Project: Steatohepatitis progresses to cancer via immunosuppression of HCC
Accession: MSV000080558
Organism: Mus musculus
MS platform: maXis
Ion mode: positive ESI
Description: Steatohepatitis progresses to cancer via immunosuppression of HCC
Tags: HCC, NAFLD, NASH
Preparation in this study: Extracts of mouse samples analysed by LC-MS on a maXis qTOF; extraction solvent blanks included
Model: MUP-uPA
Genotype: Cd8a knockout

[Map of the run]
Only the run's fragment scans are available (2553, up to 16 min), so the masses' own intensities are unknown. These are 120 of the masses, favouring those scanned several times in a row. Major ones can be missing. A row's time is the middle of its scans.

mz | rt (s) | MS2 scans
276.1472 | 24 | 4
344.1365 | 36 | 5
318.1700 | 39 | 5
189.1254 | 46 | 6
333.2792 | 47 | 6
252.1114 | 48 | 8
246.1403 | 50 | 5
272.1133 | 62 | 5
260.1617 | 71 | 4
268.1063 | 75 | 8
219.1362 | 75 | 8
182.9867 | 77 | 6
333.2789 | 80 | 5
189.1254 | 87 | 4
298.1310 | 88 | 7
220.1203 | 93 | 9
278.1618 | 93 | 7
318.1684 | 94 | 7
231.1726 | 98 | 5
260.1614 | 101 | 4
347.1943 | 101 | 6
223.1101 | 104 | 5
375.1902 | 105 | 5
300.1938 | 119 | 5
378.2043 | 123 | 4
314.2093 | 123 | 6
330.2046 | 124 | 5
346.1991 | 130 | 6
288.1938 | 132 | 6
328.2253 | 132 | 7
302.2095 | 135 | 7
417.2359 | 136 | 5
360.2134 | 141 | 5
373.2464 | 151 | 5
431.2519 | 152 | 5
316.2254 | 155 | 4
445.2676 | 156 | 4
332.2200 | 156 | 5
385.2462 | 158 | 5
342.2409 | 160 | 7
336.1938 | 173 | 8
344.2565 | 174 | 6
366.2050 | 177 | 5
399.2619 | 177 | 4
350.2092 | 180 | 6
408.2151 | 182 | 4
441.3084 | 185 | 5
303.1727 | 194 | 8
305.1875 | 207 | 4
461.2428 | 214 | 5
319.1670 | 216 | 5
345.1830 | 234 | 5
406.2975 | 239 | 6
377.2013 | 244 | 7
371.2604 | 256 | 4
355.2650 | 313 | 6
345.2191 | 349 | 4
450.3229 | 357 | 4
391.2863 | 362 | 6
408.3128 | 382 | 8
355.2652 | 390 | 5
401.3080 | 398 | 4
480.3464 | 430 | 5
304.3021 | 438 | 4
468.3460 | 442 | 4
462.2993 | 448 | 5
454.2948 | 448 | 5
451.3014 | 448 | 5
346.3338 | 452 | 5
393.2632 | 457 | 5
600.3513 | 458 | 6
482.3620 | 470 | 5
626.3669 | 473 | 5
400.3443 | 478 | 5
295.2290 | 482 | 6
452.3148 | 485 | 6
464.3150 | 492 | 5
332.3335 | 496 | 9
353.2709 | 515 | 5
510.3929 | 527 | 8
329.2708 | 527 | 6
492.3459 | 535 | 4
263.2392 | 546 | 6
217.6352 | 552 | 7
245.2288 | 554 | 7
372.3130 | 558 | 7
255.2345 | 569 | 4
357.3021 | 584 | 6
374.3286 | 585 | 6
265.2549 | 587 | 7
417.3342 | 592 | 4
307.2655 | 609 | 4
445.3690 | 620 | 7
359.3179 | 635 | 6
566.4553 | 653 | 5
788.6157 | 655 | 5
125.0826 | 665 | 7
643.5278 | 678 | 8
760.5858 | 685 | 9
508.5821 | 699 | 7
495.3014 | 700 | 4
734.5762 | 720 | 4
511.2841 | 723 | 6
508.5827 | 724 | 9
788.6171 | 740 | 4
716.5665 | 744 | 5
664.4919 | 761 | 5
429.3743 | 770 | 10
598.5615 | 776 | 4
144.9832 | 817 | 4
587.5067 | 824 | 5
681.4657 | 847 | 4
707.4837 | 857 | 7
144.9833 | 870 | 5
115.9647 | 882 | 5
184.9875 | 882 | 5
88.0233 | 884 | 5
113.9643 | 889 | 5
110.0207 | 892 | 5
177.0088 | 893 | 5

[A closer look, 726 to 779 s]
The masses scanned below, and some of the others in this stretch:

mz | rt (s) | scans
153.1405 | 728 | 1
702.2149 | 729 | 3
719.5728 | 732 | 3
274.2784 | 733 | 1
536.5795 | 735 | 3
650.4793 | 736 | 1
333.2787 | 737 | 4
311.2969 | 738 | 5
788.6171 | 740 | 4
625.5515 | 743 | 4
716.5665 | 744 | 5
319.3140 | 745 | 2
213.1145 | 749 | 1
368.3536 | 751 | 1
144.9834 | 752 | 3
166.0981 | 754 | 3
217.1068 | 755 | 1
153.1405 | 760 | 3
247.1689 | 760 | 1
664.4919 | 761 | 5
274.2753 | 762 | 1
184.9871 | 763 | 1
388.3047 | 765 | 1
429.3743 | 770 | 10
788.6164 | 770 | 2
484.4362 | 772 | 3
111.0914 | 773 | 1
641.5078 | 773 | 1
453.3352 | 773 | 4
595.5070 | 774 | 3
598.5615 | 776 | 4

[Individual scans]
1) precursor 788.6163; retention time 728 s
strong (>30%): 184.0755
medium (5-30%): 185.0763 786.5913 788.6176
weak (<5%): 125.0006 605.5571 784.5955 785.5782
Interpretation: Level 3: PC 36:1 | C44H86NO8P | [M+H]+.

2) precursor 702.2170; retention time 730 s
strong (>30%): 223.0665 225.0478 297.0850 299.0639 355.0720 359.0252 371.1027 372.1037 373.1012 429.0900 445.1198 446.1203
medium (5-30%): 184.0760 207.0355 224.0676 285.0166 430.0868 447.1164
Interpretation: Reads as siloxane background ion.

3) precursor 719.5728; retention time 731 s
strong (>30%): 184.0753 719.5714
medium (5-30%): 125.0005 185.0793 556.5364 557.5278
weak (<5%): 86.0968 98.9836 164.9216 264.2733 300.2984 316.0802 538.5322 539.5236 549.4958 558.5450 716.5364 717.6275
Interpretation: Tentatively the lipid SM 34:1;O3 (C39H79N2O7P, [M+H]+).
Fragment ions: 556.5364 = C34H70NO4+; 719.5714 = precursor

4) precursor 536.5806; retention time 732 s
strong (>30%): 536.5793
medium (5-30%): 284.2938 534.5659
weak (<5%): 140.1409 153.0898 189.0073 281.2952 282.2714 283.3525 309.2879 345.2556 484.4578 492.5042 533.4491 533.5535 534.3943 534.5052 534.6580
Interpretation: Tentative composition C36H74NO+. This scan alone may not settle the call.

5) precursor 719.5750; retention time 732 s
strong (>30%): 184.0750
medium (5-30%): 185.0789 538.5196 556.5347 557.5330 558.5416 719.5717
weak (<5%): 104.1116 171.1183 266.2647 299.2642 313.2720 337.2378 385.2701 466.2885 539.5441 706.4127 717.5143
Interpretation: Tentatively the lipid SM 34:1;O3 (C39H79N2O7P, [M+H]+).
Fragment ions: 556.5347 = C34H70NO4+; 719.5717 = precursor

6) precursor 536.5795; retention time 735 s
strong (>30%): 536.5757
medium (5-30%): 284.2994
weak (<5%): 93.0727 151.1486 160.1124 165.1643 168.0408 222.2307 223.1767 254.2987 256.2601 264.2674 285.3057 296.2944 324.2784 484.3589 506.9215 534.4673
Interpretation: Tentative composition C36H74NO+. This scan alone may not settle the call.

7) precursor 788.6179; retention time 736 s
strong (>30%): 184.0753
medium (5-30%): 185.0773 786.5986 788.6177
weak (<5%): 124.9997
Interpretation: [M+H]+ of PC 36:1, C44H86NO8P (rule-based lipid annotation).

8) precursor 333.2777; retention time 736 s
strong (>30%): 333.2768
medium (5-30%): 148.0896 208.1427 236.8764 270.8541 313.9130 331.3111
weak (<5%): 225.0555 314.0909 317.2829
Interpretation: Ion formula C20H38NaO2+; adduct and structure open. Another ion of the same compound would help confirm this.

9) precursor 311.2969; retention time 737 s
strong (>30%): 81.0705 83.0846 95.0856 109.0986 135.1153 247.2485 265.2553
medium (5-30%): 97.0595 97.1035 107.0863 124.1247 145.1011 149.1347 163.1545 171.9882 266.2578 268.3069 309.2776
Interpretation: Losses from the precursor: C2H6O to 265.2553. Small ions: 97.1035 C7H13+, 83.0846 C6H11+. No confident formula. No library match.

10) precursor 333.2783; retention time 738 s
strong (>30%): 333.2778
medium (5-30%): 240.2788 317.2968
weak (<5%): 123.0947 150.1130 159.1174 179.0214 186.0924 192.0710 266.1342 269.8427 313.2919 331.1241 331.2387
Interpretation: Tentative composition C20H38NaO2+. Another ion of the same compound would help confirm this.

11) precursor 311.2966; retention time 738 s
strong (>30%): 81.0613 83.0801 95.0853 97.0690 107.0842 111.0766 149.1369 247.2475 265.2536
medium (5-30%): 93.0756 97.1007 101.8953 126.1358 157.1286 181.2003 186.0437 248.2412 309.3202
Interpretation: Losses from the precursor: C2H6O to 265.2536. Small ions: 97.1007 C7H13+. No confident formula. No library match.

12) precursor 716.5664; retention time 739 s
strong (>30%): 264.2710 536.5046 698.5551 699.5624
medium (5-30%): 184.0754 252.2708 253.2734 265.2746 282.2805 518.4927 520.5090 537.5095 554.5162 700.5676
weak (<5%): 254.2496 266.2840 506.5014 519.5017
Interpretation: Ion C40H78NO9+, likely [M+H]+ of C40H77NO9; structure open. Class: Sphingolipids.
Fragment ions: 184.0754 = C12H10NO+; 252.2708 = C17H34N+; 264.2710 = C18H34N+; 266.2840 = C18H36N+; 282.2805 = C18H36NO+; 506.5014 = C33H64NO2+; 518.4927 = C34H64NO2+; 520.5090 = C34H66NO2+; 536.5046 = C34H66NO3+; 554.5162 = C34H68NO4+; 698.5551 = C40H76NO8+ loss of H2O

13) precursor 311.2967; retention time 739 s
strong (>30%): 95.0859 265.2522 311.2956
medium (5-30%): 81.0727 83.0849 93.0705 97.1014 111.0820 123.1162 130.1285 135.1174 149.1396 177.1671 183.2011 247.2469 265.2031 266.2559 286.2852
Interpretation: Tentatively the lipid FA 18:1 ethyl ester (C20H38O2, [M+H]+). This scan alone may not settle the call.
Fragment ions: 83.0849 = C6H11+; 93.0705 = C7H9+; 95.0859 = C7H11+; 97.1014 = C7H13+; 111.0820 = C7H11O+; 123.1162 = C9H15+; 135.1174 = C10H15+; 265.2522 = C18H33O+ loss of C2H6O; 311.2956 = precursor

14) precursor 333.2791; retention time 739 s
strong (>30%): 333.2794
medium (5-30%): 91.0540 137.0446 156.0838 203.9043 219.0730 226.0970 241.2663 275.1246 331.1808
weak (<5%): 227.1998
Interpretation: Ion formula C20H38NaO2+; adduct and structure open. Another ion of the same compound would help confirm this.

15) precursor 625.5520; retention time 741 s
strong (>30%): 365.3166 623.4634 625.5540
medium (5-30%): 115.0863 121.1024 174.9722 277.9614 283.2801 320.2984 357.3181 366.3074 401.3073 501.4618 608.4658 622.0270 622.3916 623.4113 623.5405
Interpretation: Ion formula C37H73N2O5+; adduct and structure open. This scan alone may not settle the call.

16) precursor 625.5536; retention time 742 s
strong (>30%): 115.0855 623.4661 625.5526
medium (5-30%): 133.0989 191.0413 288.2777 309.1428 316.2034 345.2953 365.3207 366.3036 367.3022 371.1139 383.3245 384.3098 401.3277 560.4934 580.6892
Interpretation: Ion C37H73N2O5+, likely [M+H]+ of C37H72N2O5; structure open.
Structure candidates for C37H72N2O5 [M+H]+, most likely first: Ornithine-containing lipid, CC(C)CCCCCCCCCCCC(=O)OC(CCCCCCCCCCCC(C)C)CC(=O)NC(CCCN)C(=O)O (21%); NAOrn 15:0/17:0, CCCCCCCCCCCCCCC(=O)OC(CCCCCCCC)CCCCCCCC(=O)NC(CCCN)C(=O)O (6%); not listed (73%)
Fragment ions: 115.0855 = C5H11N2O+; 133.0989 = C5H13N2O2+; 365.3207 = C22H41N2O2+; 366.3036 = C22H40NO3+; 383.3245 = C22H43N2O3+; 384.3098 = C22H42NO4+; 401.3277 = C23H45O5+; 625.5526 = precursor

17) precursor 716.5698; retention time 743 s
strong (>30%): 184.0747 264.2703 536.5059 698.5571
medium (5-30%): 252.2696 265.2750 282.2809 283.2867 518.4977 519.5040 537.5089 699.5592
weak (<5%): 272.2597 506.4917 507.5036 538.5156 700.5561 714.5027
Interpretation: [M+H]+ of C40H77NO9. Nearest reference: HexCer 34:1;O3; the fit is partial. Compound class: hexosylceramide.
Fragment ions: 252.2696 = C17H34N+; 264.2703 = C18H34N+; 282.2809 = C18H36NO+; 506.4917 = C33H64NO2+; 518.4977 = C34H64NO2+; 536.5059 = C34H66NO3+

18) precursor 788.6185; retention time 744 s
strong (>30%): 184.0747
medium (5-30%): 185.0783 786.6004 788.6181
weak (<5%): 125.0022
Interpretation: Level 3: PC 36:1 | C44H86NO8P | [M+H]+. Sum composition; the individual chains are not resolved.

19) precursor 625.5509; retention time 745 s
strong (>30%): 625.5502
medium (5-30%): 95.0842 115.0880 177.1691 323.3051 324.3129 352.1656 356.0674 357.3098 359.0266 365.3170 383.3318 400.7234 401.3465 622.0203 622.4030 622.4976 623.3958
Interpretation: Ion formula C37H73N2O5+; adduct and structure open. This scan alone may not settle the call.

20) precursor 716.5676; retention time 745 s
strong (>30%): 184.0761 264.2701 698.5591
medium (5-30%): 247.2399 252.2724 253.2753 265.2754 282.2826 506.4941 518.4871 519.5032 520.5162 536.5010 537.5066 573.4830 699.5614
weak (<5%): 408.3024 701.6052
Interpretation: C40H77NO9, [M+H]+: HexCer 34:1;O3 or an isomer (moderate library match).
Fragment ions: 184.0761 = C12H10NO+; 252.2724 = C17H34N+; 264.2701 = C18H34N+; 282.2826 = C18H36NO+; 506.4941 = C33H64NO2+; 520.5162 = C34H66NO2+; 536.5010 = C34H66NO3+; 698.5591 = C40H76NO8+ loss of H2O

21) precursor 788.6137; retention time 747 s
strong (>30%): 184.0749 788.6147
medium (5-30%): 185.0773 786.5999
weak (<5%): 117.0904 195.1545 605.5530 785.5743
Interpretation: Ion C44H87NO8P+, likely [M+H]+ of C44H86NO8P; structure open. This scan alone may not settle the call.

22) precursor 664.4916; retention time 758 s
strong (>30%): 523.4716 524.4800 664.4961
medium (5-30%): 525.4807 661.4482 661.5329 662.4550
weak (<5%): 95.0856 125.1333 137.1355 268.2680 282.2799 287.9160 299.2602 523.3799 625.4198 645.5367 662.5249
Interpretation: PE 30:0, C35H70NO8P, [M+H]+; phosphatidylethanolamine by its class-specific fragments. Only the total of carbons and double bonds is known.
Fragment ions: 95.0856 = C7H11+; 125.1333 = C9H17+; 523.3799 = C27H56O7P+; 523.4716 = C33H63O4+; 664.4961 = precursor

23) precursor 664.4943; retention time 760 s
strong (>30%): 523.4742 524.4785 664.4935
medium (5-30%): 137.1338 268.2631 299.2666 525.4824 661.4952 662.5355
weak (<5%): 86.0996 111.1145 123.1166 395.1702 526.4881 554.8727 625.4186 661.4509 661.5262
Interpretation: PE 30:0, C35H70NO8P, [M+H]+; phosphatidylethanolamine by its class-specific fragments. Sum composition; the individual chains are not resolved.
Fragment ions: 137.1338 = C10H17+; 268.2631 = C17H34NO+; 523.4742 = C33H63O4+; 664.4935 = precursor

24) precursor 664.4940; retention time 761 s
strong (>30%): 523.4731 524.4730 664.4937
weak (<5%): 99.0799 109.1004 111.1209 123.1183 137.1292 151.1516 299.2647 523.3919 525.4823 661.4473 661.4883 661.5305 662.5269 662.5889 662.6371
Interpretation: Fragments are those of a phosphatidylethanolamine. Mass fits PE 30:0, C35H70NO8P, as [M+H]+.
Fragment ions: 523.4731 = C33H63O4+; 524.4730 = C32H62NO4+; 664.4937 = precursor

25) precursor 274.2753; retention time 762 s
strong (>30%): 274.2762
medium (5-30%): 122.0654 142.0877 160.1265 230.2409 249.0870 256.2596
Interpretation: Ion formula C16H36NO2+; adduct and structure open. This scan alone may not settle the call.

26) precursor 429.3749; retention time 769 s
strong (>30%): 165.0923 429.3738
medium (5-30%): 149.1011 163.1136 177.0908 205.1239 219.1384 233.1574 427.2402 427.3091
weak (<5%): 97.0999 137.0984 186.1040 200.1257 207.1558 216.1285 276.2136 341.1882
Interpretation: Ion formula C29H49O2+; adduct and structure open.
Fragment ions: 97.0999 = C7H13+; 137.0984 = C9H13O+; 163.1136 = C11H15O+; 165.0923 = C10H13O2+; 177.0908 = C11H13O2+; 205.1239 = C13H17O2+; 219.1384 = C14H19O2+; 233.1574 = C15H21O2+; 429.3738 = precursor

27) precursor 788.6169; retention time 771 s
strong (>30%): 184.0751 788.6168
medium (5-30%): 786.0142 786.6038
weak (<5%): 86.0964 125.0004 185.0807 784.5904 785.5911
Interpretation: Fragments are those of a phosphatidylcholine. Mass fits PC 36:1, C44H86NO8P, as [M+H]+.
Fragment ions: 125.0004 = C2H6O4P+; 788.6168 = precursor

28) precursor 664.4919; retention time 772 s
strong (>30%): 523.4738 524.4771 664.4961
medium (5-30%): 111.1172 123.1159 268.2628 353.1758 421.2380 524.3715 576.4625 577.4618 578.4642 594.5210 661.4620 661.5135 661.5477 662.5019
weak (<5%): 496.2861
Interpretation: PE 30:0, C35H70NO8P, [M+H]+; phosphatidylethanolamine by its class-specific fragments. Sum composition; the individual chains are not resolved.
Fragment ions: 111.1172 = C8H15+; 123.1159 = C9H15+; 268.2628 = C17H34NO+; 421.2380 = C20H38O7P+; 523.4738 = C33H63O4+; 524.3715 = C26H55NO7P+; 577.4618 = C32H66O6P+ loss of C3H5NO2; 664.4961 = precursor

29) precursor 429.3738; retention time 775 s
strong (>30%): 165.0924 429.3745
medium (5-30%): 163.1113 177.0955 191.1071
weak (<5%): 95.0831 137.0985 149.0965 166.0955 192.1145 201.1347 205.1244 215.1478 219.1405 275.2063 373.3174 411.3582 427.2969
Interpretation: Ion formula C29H49O2+; adduct and structure open. Class: Prenol lipids.
Structure candidates, most likely first: Cc1c(C)c2c(c(C)c1O)C=CC(C)(CCCC(C)CCCC(C)CCCC(C)C)O2 as [M+H]+ (12%); Tocopherylquinone, CC1=C(C)C(=O)C(CCC(C)(O)CCCC(C)CCCC(C)CCCC(C)C)=C(C)C1=O as [M+H-H2O]+ (9%); Cc1c(C)c2c(c(C)c1O)CCC(C)(CCCC(C)CCCC(C)CCCC(C)(C)O)O2 as [M+H-H2O]+ (4%); 13-hydroxy-alpha-tocopherol, Cc1c(C)c2c(c(C)c1O)CCC(C)(CCCC(C)CCCC(C)CCCC(C)CO)O2 as [M+H-H2O]+ (3%); not listed (72%)
Fragment ions: 137.0985 = C9H13O+; 149.0965 = C10H13O+; 163.1113 = C11H15O+; 165.0924 = C10H13O2+; 191.1071 = C12H15O2+; 205.1244 = C13H17O2+; 219.1405 = C14H19O2+; 429.3745 = precursor

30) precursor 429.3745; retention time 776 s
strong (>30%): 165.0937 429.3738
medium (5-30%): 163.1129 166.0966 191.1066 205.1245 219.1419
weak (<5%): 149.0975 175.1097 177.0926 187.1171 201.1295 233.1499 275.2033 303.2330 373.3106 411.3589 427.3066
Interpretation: Ion formula C29H49O2+; adduct and structure open.
Fragment ions: 149.0975 = C10H13O+; 163.1129 = C11H15O+; 165.0937 = C10H13O2+; 177.0926 = C11H13O2+; 191.1066 = C12H15O2+; 201.1295 = C14H17O+; 205.1245 = C13H17O2+; 275.2033 = C18H27O2+; 303.2330 = C20H31O2+; 373.3106 = C25H41O2+ loss of C4H8; 429.3738 = precursor

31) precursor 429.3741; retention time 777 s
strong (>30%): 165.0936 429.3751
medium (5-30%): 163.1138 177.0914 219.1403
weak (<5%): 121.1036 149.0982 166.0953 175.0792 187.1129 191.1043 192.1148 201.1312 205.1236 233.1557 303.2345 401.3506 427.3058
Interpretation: Ion formula C29H49O2+; adduct and structure open. Class: Prenol lipids.
Structure candidates for C29H48O2 [M+H]+, most likely first: Cc1c(C)c2c(c(C)c1O)CCC(C)(C=CCC(C)CCCC(C)CCCC(C)C)O2 (26%); not listed (74%)
Fragment ions: 121.1036 = C9H13+; 149.0982 = C10H13O+; 163.1138 = C11H15O+; 165.0936 = C10H13O2+; 177.0914 = C11H13O2+; 187.1129 = C13H15O+; 205.1236 = C13H17O2+; 219.1403 = C14H19O2+; 233.1557 = C15H21O2+; 303.2345 = C20H31O2+; 429.3751 = precursor

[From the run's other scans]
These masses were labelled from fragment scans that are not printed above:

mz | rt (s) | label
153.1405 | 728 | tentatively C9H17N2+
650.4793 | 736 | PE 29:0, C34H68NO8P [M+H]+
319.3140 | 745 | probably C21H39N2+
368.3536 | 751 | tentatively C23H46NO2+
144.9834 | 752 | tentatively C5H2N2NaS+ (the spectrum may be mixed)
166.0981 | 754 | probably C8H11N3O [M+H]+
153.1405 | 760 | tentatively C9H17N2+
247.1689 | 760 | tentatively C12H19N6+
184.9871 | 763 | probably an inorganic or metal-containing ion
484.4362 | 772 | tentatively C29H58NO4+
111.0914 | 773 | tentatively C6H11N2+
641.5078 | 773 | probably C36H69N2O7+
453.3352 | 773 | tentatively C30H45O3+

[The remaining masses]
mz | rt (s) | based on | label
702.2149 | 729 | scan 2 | probably a siloxane background ion
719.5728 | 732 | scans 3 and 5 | tentatively SM 34:1;O3, C39H79N2O7P [M+H]+
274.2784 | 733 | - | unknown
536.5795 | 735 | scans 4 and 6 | tentatively C36H74NO+
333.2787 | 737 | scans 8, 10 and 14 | probably C20H38NaO2+
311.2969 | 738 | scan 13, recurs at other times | tentatively FA 18:1 ethyl ester, C20H38O2 [M+H]+ (perhaps background, or a peak's tail)
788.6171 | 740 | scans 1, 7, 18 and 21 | PC 36:1, C44H86NO8P [M+H]+
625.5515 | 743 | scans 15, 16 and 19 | probably C37H72N2O5 [M+H]+
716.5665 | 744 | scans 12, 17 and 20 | tentatively HexCer 34:1;O3 or an isomer, C40H77NO9 [M+H]+
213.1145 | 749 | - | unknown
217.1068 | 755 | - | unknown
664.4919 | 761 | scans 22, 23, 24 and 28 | PE 30:0, C35H70NO8P [M+H]+
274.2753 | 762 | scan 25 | probably C16H36NO2+
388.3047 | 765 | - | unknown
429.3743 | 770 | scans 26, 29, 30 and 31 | C29H49O2+
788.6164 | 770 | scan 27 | PC 36:1, C44H86NO8P [M+H]+
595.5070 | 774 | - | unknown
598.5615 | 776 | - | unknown